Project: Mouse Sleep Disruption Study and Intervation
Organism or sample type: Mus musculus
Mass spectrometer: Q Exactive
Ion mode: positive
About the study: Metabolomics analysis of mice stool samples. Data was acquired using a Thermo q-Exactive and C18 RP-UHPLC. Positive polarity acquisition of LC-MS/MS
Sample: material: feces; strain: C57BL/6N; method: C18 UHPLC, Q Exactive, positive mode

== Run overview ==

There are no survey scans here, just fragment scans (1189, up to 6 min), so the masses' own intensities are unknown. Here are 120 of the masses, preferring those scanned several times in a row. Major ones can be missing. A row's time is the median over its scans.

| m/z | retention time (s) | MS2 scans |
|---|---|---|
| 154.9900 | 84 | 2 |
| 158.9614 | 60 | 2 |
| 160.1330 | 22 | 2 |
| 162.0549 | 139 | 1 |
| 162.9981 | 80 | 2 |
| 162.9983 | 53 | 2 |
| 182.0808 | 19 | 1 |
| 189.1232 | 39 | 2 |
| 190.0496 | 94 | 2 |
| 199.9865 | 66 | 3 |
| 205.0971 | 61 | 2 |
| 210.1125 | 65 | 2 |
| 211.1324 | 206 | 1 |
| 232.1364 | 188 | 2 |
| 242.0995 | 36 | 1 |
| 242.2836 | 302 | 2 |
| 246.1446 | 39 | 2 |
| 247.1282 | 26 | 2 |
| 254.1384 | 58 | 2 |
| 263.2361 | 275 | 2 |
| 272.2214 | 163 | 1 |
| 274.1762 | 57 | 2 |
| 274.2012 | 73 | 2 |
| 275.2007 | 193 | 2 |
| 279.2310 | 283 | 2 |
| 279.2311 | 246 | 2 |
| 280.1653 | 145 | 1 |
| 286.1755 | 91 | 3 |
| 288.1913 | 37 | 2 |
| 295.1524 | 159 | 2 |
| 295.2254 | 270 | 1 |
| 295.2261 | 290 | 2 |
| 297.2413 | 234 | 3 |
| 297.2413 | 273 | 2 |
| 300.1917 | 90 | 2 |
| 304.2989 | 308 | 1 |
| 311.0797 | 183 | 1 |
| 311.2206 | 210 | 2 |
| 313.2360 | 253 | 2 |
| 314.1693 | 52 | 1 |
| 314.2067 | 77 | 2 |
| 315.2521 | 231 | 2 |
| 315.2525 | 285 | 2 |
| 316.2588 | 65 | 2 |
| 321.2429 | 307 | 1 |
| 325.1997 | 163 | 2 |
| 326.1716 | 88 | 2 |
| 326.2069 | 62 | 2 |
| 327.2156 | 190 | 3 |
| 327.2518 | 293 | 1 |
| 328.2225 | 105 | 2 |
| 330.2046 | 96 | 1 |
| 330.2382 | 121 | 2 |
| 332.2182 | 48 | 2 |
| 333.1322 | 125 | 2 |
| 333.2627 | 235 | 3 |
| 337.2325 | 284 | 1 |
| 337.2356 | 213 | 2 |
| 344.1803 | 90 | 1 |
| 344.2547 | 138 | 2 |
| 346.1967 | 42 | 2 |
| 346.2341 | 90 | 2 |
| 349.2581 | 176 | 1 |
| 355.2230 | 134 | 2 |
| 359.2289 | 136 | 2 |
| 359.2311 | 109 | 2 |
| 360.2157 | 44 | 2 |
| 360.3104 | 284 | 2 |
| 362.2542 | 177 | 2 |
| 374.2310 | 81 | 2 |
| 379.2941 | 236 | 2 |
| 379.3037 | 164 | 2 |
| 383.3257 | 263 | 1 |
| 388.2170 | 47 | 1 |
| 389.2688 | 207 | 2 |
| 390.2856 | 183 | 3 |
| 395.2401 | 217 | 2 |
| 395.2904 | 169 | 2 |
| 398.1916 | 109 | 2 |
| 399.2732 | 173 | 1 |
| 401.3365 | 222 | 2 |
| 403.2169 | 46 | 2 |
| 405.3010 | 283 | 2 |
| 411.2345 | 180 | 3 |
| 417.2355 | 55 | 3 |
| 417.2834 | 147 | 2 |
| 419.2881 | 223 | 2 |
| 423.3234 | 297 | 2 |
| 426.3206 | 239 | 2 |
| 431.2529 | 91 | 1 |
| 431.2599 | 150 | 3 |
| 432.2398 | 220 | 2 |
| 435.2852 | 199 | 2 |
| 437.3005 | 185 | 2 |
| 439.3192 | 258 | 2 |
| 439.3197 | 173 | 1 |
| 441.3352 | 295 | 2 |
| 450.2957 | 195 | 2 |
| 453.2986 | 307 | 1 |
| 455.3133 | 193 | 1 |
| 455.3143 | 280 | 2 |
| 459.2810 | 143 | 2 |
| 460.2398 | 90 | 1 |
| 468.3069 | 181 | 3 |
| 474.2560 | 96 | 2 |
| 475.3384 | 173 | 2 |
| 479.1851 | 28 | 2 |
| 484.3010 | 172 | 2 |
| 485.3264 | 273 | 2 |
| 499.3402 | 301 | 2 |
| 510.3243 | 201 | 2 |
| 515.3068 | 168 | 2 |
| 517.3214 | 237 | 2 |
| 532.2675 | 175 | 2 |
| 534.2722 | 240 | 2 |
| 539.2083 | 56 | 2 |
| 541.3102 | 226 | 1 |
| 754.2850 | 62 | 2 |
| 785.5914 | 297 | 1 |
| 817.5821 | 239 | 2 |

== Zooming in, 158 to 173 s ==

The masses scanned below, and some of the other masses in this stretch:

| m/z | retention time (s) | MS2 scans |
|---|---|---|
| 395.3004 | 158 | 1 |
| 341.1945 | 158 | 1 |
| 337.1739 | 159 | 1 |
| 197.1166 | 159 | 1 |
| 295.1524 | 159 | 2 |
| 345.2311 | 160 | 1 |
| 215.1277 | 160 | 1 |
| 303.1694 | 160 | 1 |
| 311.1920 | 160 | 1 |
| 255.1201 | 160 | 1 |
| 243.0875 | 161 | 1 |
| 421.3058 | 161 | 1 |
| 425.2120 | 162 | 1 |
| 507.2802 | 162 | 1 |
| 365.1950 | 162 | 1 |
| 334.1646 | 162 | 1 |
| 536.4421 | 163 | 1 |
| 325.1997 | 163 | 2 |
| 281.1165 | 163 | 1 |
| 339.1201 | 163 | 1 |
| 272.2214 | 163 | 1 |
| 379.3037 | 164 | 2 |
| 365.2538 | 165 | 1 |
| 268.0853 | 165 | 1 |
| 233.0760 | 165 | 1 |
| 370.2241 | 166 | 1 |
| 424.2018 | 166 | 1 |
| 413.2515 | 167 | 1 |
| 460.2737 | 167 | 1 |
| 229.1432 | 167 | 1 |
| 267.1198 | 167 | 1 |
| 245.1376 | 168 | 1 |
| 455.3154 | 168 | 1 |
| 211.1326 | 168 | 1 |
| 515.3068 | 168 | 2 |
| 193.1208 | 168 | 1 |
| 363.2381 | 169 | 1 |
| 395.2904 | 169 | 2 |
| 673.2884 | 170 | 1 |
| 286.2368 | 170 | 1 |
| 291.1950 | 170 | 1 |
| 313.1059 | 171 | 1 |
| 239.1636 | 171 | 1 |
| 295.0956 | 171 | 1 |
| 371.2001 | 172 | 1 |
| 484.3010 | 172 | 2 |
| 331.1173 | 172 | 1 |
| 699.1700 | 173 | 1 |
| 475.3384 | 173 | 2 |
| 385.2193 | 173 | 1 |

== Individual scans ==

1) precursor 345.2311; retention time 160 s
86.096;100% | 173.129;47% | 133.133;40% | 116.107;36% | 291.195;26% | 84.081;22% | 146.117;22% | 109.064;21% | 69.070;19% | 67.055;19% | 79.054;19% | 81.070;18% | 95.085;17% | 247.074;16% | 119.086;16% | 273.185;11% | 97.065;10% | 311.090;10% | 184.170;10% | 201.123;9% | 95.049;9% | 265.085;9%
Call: Small ions: 133.133 C6H17N2O+, 86.096 C5H12N+, 84.081 C5H10N+, 69.070 C5H9+, 67.055 C5H7+. Often a marker: 86.096 (leucine or isoleucine immonium), 84.081 (lysine or pipecolate immonium); isomers are possible. No confident formula. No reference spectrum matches.

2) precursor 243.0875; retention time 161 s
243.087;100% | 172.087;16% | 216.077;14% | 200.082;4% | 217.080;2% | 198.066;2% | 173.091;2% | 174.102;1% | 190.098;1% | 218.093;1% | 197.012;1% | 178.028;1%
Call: Neutral losses: CHN (hydrogen cyanide) to 216.077. [M+H]+ of lumichrome (C12H10N4O2); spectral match. Cc1cc2nc3[nH]c(=O)[nH]c(=O)c3nc2cc1C

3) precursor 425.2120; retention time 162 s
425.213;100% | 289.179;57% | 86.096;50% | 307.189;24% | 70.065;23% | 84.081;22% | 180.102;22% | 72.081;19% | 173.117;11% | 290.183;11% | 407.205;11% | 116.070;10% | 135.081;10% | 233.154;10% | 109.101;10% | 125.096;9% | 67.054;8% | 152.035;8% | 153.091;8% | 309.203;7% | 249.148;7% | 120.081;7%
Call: Small ions: 116.070 C5H10NO2+, 86.096 C5H12N+, 84.081 C5H10N+, 72.081 C4H10N+, 70.065 C4H8N+. Often a marker: 86.096 (leucine or isoleucine immonium), 84.081 (lysine or pipecolate immonium), 70.065 (proline immonium); isomers are possible. No confident formula. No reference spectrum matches.

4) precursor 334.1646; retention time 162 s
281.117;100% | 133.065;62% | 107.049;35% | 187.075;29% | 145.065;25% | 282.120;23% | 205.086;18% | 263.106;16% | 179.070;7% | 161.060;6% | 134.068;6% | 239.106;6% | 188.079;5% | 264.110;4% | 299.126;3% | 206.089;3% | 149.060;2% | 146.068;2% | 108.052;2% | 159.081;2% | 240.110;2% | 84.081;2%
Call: Ion C18H24NO5+, likely [M+NH4]+ of C18H20O5; structure open. Estimated probability 0.98.

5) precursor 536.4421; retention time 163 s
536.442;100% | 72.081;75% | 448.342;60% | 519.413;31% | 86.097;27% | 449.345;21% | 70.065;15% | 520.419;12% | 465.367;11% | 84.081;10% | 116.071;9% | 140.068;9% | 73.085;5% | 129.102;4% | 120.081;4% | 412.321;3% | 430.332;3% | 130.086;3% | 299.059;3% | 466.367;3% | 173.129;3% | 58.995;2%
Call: Fragment formulas: 448.342 C27H46NO4+, 72.081 C4H10N+. Ion C31H58N3O4+, likely [M+H]+ of C31H57N3O4; structure open. Estimated probability 0.96.
Candidates for C31H57N3O4 [M+H]+, with the chance of each: CC(CCC(=O)NCCCNCCCCN)C1CCC2C3C(O)C(O)C4CC(O)CCC4(C)C3CCC12C (in silico): 0.09; Spermidine-CA, CC(CCC(=O)NCCCNCCCCN)C1CCC2C3C(O)CC4CC(O)CCC4(C)C3CC(O)C12C (in silico): 0.03; none of these: 0.88

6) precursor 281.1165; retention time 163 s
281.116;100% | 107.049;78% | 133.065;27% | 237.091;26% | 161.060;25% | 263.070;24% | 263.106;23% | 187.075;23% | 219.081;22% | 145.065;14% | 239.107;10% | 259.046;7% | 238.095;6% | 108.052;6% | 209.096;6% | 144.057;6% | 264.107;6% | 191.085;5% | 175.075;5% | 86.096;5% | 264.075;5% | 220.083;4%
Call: Elutes with scan 4, and the two masses fit one molecule, C18H20O5, as [M+NH4]+ there and [M+H-2H2O]+ here. That would make the ion C18H17O3+.

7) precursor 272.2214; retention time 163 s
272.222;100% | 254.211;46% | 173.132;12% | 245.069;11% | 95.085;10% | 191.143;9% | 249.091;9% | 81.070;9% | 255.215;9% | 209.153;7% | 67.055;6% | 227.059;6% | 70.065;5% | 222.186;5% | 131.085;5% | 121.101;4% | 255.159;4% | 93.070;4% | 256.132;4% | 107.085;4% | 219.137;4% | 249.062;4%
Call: Fragments: 254.211 C15H28NO2+, 209.153 C13H21O2+, 191.143 C13H19O+, 173.132 C13H17+, 95.085 C7H11+, 81.070 C6H9+. Ion C15H30NO3+, likely [M+H]+ of C15H29NO3; structure open. Estimated probability 0.94.
Candidates for C15H29NO3 [M+H]+, with the chance of each: COC(=O)CCCCCCCC1CCC(O)C(C)N1: 0.40; none of these: 0.60

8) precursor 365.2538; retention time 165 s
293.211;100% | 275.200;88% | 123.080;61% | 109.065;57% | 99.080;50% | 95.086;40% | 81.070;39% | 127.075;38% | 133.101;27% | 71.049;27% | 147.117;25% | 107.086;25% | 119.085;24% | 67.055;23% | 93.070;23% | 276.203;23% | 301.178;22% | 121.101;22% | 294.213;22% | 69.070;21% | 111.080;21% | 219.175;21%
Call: Small ions: 147.117 C11H15+, 133.101 C10H13+, 95.086 C7H11+, 81.070 C6H9+, 71.049 C4H7O+. Formula candidates: C19H33N4O3+ 0.18. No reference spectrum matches.

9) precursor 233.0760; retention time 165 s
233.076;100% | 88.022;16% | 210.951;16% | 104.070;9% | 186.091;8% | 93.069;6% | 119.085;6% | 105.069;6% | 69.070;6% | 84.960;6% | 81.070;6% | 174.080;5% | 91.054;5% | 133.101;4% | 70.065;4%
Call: Small ions: 119.085 C9H11+, 105.069 C8H9+, 104.070 C4H10NO2+, 93.069 C7H9+, 81.070 C6H9+. No confident formula. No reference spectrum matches.

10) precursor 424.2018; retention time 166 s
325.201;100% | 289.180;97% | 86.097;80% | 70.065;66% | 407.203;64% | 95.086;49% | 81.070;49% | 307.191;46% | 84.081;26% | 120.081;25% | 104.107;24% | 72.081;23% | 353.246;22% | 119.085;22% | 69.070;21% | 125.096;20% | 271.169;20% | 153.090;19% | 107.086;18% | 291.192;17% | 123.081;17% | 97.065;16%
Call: Small ions: 95.086 C7H11+, 86.097 C5H12N+, 84.081 C5H10N+, 81.070 C6H9+, 70.065 C4H8N+. Often a marker: 86.097 (leucine or isoleucine immonium), 84.081 (lysine or pipecolate immonium), 70.065 (proline immonium); isomers are possible. No confident formula. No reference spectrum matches.

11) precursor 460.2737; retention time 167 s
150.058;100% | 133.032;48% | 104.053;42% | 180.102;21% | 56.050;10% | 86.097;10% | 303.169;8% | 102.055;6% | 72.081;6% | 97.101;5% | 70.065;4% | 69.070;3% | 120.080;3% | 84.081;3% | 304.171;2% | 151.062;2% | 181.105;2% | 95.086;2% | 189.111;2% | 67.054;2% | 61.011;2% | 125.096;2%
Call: Ion C23H42NO6S+, likely [M+H]+ of C23H41NO6S; structure open. Estimated probability 0.71. Class: Carboxylic acids and derivatives.

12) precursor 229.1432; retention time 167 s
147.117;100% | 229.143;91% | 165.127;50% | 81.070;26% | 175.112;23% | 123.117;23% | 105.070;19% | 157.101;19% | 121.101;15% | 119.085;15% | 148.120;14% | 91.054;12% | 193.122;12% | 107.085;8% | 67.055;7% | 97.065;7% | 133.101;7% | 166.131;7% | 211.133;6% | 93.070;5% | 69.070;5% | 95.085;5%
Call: Assigned ions: 165.127 C11H17O+, 147.117 C11H15+, 81.070 C6H9+. Tentative: FA 12:2;O2 (C12H20O4, [M+H]+). The places of the oxygens and of any double bond are not determined.

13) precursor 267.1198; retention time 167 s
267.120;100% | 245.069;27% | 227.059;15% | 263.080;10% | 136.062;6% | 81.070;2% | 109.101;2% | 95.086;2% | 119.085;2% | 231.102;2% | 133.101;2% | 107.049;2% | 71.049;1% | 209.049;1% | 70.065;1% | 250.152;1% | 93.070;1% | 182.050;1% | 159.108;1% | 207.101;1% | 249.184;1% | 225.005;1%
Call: Ion formula probably C12H20NaO5+. Another ion of the same compound would help confirm this.

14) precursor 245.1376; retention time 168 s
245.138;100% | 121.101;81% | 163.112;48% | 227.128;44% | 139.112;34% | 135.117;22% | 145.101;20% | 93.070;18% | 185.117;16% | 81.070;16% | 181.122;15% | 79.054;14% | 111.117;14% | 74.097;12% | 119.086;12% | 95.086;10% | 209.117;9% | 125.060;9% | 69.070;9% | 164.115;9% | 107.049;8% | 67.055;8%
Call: Ion C12H21O5+, likely [M+H]+ of C12H20O5; structure open. Estimated probability 0.94.
Candidates for C12H20O5 [M+H]+, with the chance of each: Pandangolide 1a, CC1CCCCCC(O)C(=O)C(O)CC(=O)O1: 0.09; 6-[5-(carboxymethyl)oxolan-2-yl]hexanoic acid, O=C(O)CCCCCC1CCC(CC(=O)O)O1: 0.05; O=C(O)CCCCCCCC1OC(=O)CC1O: 0.03; none of these: 0.83

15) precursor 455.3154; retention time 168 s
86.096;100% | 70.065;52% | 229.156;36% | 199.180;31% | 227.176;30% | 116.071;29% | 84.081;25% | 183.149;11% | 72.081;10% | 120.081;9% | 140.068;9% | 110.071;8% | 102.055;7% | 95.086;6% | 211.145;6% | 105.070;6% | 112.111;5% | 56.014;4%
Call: Small ions: 116.071 C5H10NO2+, 86.096 C5H12N+, 84.081 C5H10N+, 72.081 C4H10N+, 70.065 C4H8N+. Often a marker: 86.096 (leucine or isoleucine immonium), 84.081 (lysine or pipecolate immonium), 70.065 (proline immonium); isomers are possible. No confident formula. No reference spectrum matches.

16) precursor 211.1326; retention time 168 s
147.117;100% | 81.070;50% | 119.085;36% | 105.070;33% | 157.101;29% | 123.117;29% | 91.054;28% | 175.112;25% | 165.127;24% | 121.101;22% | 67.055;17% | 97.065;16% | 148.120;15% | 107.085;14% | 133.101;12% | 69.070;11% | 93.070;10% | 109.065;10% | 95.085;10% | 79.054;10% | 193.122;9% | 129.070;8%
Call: Elutes with scan 12, and together they fit one molecule, C12H20O4, as [M+H]+ there and [M+H-H2O]+ here. The ion is then C12H19O3+.

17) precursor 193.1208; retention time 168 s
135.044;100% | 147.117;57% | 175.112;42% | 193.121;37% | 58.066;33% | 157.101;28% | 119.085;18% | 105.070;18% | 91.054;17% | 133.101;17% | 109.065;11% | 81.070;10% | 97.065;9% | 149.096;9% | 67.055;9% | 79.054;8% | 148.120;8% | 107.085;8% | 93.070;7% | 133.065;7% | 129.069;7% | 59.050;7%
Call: Appears at about the same time as scan 12, and together they fit one molecule, C12H20O4, as [M+H]+ there and [M+H-2H2O]+ here. So this ion is probably C12H17O2+.

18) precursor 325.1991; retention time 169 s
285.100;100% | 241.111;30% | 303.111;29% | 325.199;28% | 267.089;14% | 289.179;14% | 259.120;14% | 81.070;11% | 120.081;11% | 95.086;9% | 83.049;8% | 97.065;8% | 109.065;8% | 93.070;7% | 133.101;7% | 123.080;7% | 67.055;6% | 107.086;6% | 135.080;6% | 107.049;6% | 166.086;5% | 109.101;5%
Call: Losses from the precursor: 2 H2O to 289.179. Small ions: 133.101 C10H13+, 120.081 C8H10N+, 95.086 C7H11+, 93.070 C7H9+, 81.070 C6H9+. No confident formula. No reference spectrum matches.

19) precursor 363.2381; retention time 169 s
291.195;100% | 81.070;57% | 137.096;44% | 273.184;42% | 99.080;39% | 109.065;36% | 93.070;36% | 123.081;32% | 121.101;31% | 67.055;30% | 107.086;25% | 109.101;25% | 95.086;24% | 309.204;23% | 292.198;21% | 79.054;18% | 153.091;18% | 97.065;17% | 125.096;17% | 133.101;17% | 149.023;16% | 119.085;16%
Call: Small ions: 121.101 C9H13+, 107.086 C8H11+, 93.070 C7H9+, 81.070 C6H9+, 67.055 C5H7+. No confident formula. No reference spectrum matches.

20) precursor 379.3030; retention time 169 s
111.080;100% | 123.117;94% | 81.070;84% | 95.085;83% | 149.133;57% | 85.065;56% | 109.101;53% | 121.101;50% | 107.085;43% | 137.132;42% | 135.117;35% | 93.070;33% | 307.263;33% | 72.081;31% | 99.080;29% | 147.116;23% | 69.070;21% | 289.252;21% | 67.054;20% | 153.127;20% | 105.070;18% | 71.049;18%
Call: Small ions: 149.133 C11H17+, 123.117 C9H15+, 109.101 C8H13+, 95.085 C7H11+, 81.070 C6H9+. No confident formula. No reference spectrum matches.

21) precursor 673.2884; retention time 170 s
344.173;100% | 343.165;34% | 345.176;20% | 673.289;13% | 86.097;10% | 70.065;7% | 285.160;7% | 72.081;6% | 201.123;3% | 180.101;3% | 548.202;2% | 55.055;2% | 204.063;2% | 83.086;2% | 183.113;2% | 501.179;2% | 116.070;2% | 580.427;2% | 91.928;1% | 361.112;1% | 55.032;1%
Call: Ion formula probably C34H42N4NaO9+. A better scan would help confirm this. Estimated probability 0.66.

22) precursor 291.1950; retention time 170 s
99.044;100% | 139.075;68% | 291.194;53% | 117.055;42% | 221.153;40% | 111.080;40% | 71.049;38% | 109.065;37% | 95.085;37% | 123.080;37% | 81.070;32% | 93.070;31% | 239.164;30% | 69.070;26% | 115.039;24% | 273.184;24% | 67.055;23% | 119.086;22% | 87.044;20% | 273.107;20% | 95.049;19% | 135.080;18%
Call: Assigned product ions: 139.075 C8H11O2+, 99.044 C5H7O2+. Composition C18H27O3+; not identified further. Estimated probability 1.00.

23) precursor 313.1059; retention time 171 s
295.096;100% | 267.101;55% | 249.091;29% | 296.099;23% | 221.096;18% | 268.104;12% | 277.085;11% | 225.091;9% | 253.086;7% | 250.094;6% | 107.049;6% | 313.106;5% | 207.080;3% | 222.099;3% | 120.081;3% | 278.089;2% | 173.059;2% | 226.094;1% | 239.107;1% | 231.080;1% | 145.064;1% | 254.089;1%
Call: Losses from the precursor: H2O to 295.096, 2 H2O to 277.085, CH2O2 to 267.101, CH2O2 + H2O to 249.091. Ion C18H17O5+, likely [M+H]+ of C18H16O5; structure open. Estimated probability 0.89.

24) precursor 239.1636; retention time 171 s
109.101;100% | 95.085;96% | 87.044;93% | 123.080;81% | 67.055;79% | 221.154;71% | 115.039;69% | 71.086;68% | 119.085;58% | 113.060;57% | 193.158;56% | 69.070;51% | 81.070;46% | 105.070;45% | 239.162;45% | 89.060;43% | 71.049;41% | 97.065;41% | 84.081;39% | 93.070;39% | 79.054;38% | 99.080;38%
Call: Losses from the precursor: H2O to 221.154, CH2O2 to 193.158. Small ions: 115.039 C5H7O3+, 109.101 C8H13+, 95.085 C7H11+, 87.044 C4H7O2+, 67.055 C5H7+. No confident formula. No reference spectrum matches.

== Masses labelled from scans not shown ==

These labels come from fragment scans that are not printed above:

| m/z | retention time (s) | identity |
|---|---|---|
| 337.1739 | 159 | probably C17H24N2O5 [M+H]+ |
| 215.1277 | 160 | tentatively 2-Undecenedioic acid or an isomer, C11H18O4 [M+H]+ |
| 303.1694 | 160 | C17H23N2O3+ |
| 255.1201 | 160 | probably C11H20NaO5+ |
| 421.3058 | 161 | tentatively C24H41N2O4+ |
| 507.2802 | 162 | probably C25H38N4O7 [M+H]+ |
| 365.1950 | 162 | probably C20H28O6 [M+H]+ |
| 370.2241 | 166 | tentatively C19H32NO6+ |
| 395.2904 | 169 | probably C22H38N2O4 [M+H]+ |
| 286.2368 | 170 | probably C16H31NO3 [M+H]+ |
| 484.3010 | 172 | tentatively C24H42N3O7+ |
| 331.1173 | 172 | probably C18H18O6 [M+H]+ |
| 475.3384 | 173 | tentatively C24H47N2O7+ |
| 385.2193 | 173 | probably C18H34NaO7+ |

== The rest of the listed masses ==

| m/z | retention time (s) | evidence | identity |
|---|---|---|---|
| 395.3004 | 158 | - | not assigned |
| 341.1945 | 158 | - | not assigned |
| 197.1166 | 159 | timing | probably [M+H-H2O]+ of the molecule that gives 215.1277 (tentatively 2-Undecenedioic acid or an isomer) |
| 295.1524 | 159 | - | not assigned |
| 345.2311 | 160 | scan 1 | not assigned |
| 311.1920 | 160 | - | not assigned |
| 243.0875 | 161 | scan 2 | putatively lumichrome, C12H10N4O2 [M+H]+ |
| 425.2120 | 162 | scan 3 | not assigned |
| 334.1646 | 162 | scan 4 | probably C18H20O5 [M+NH4]+ |
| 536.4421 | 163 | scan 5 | probably C31H57N3O4 [M+H]+ |
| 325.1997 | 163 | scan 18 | not assigned |
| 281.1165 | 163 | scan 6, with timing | probably [M+H-2H2O]+ of the molecule that gives 334.1646 (C18H20O5) |
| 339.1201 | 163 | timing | probably [M+Na]+ of the molecule that gives 334.1646 (C18H20O5) |
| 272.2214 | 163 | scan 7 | probably C15H29NO3 [M+H]+ |
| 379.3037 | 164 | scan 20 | not assigned |
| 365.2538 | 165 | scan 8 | not assigned |
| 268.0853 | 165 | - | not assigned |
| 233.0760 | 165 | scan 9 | not assigned |
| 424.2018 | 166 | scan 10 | not assigned |
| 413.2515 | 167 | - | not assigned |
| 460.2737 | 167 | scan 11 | probably C23H41NO6S [M+H]+ |
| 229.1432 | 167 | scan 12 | tentatively FA 12:2;O2 or an isomer, C12H20O4 [M+H]+ |
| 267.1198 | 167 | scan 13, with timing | probably [M+Na]+ of the molecule that gives 245.1376 (C12H20O5) |
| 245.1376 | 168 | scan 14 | probably C12H20O5 [M+H]+ |
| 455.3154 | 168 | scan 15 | not assigned |
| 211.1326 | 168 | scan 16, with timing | probably [M+H-H2O]+ of the molecule that gives 229.1432 (tentatively FA 12:2;O2 or an isomer) |
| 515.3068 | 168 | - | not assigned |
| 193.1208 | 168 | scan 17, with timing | probably [M+H-2H2O]+ of the molecule that gives 229.1432 (tentatively FA 12:2;O2 or an isomer) |
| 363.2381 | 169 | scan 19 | not assigned |
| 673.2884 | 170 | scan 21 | tentatively C34H42N4NaO9+ |
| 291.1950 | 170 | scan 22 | C18H27O3+ |
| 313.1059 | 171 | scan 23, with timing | probably [M+H-H2O]+ of the molecule that gives 331.1173 (C18H18O6) |
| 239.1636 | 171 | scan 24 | not assigned |
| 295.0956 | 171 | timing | probably [M+H-2H2O]+ of the molecule that gives 331.1173 (C18H18O6) |
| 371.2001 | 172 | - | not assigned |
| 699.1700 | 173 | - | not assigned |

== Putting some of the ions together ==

- At 160 s, 2 masses probably come from one molecule, tentatively 2-Undecenedioic acid or an isomer (C11H18O4): 215.1277 [M+H]+ and 197.1166 [M+H-H2O]+.
- At 162 s, 3 masses probably come from one molecule, C18H20O5: 334.1646 [M+NH4]+, 339.1201 [M+Na]+ and 281.1165 [M+H-2H2O]+.
- At 167 s, 3 masses probably come from one molecule, tentatively FA 12:2;O2 or an isomer (C12H20O4): 229.1432 [M+H]+, 211.1326 [M+H-H2O]+ and 193.1208 [M+H-2H2O]+.
- At 168 s, 2 masses probably come from one molecule, C12H20O5: 245.1376 [M+H]+ and 267.1198 [M+Na]+.
- At 172 s, 3 masses probably come from one molecule, C18H18O6: 331.1173 [M+H]+, 313.1059 [M+H-H2O]+ and 295.0956 [M+H-2H2O]+.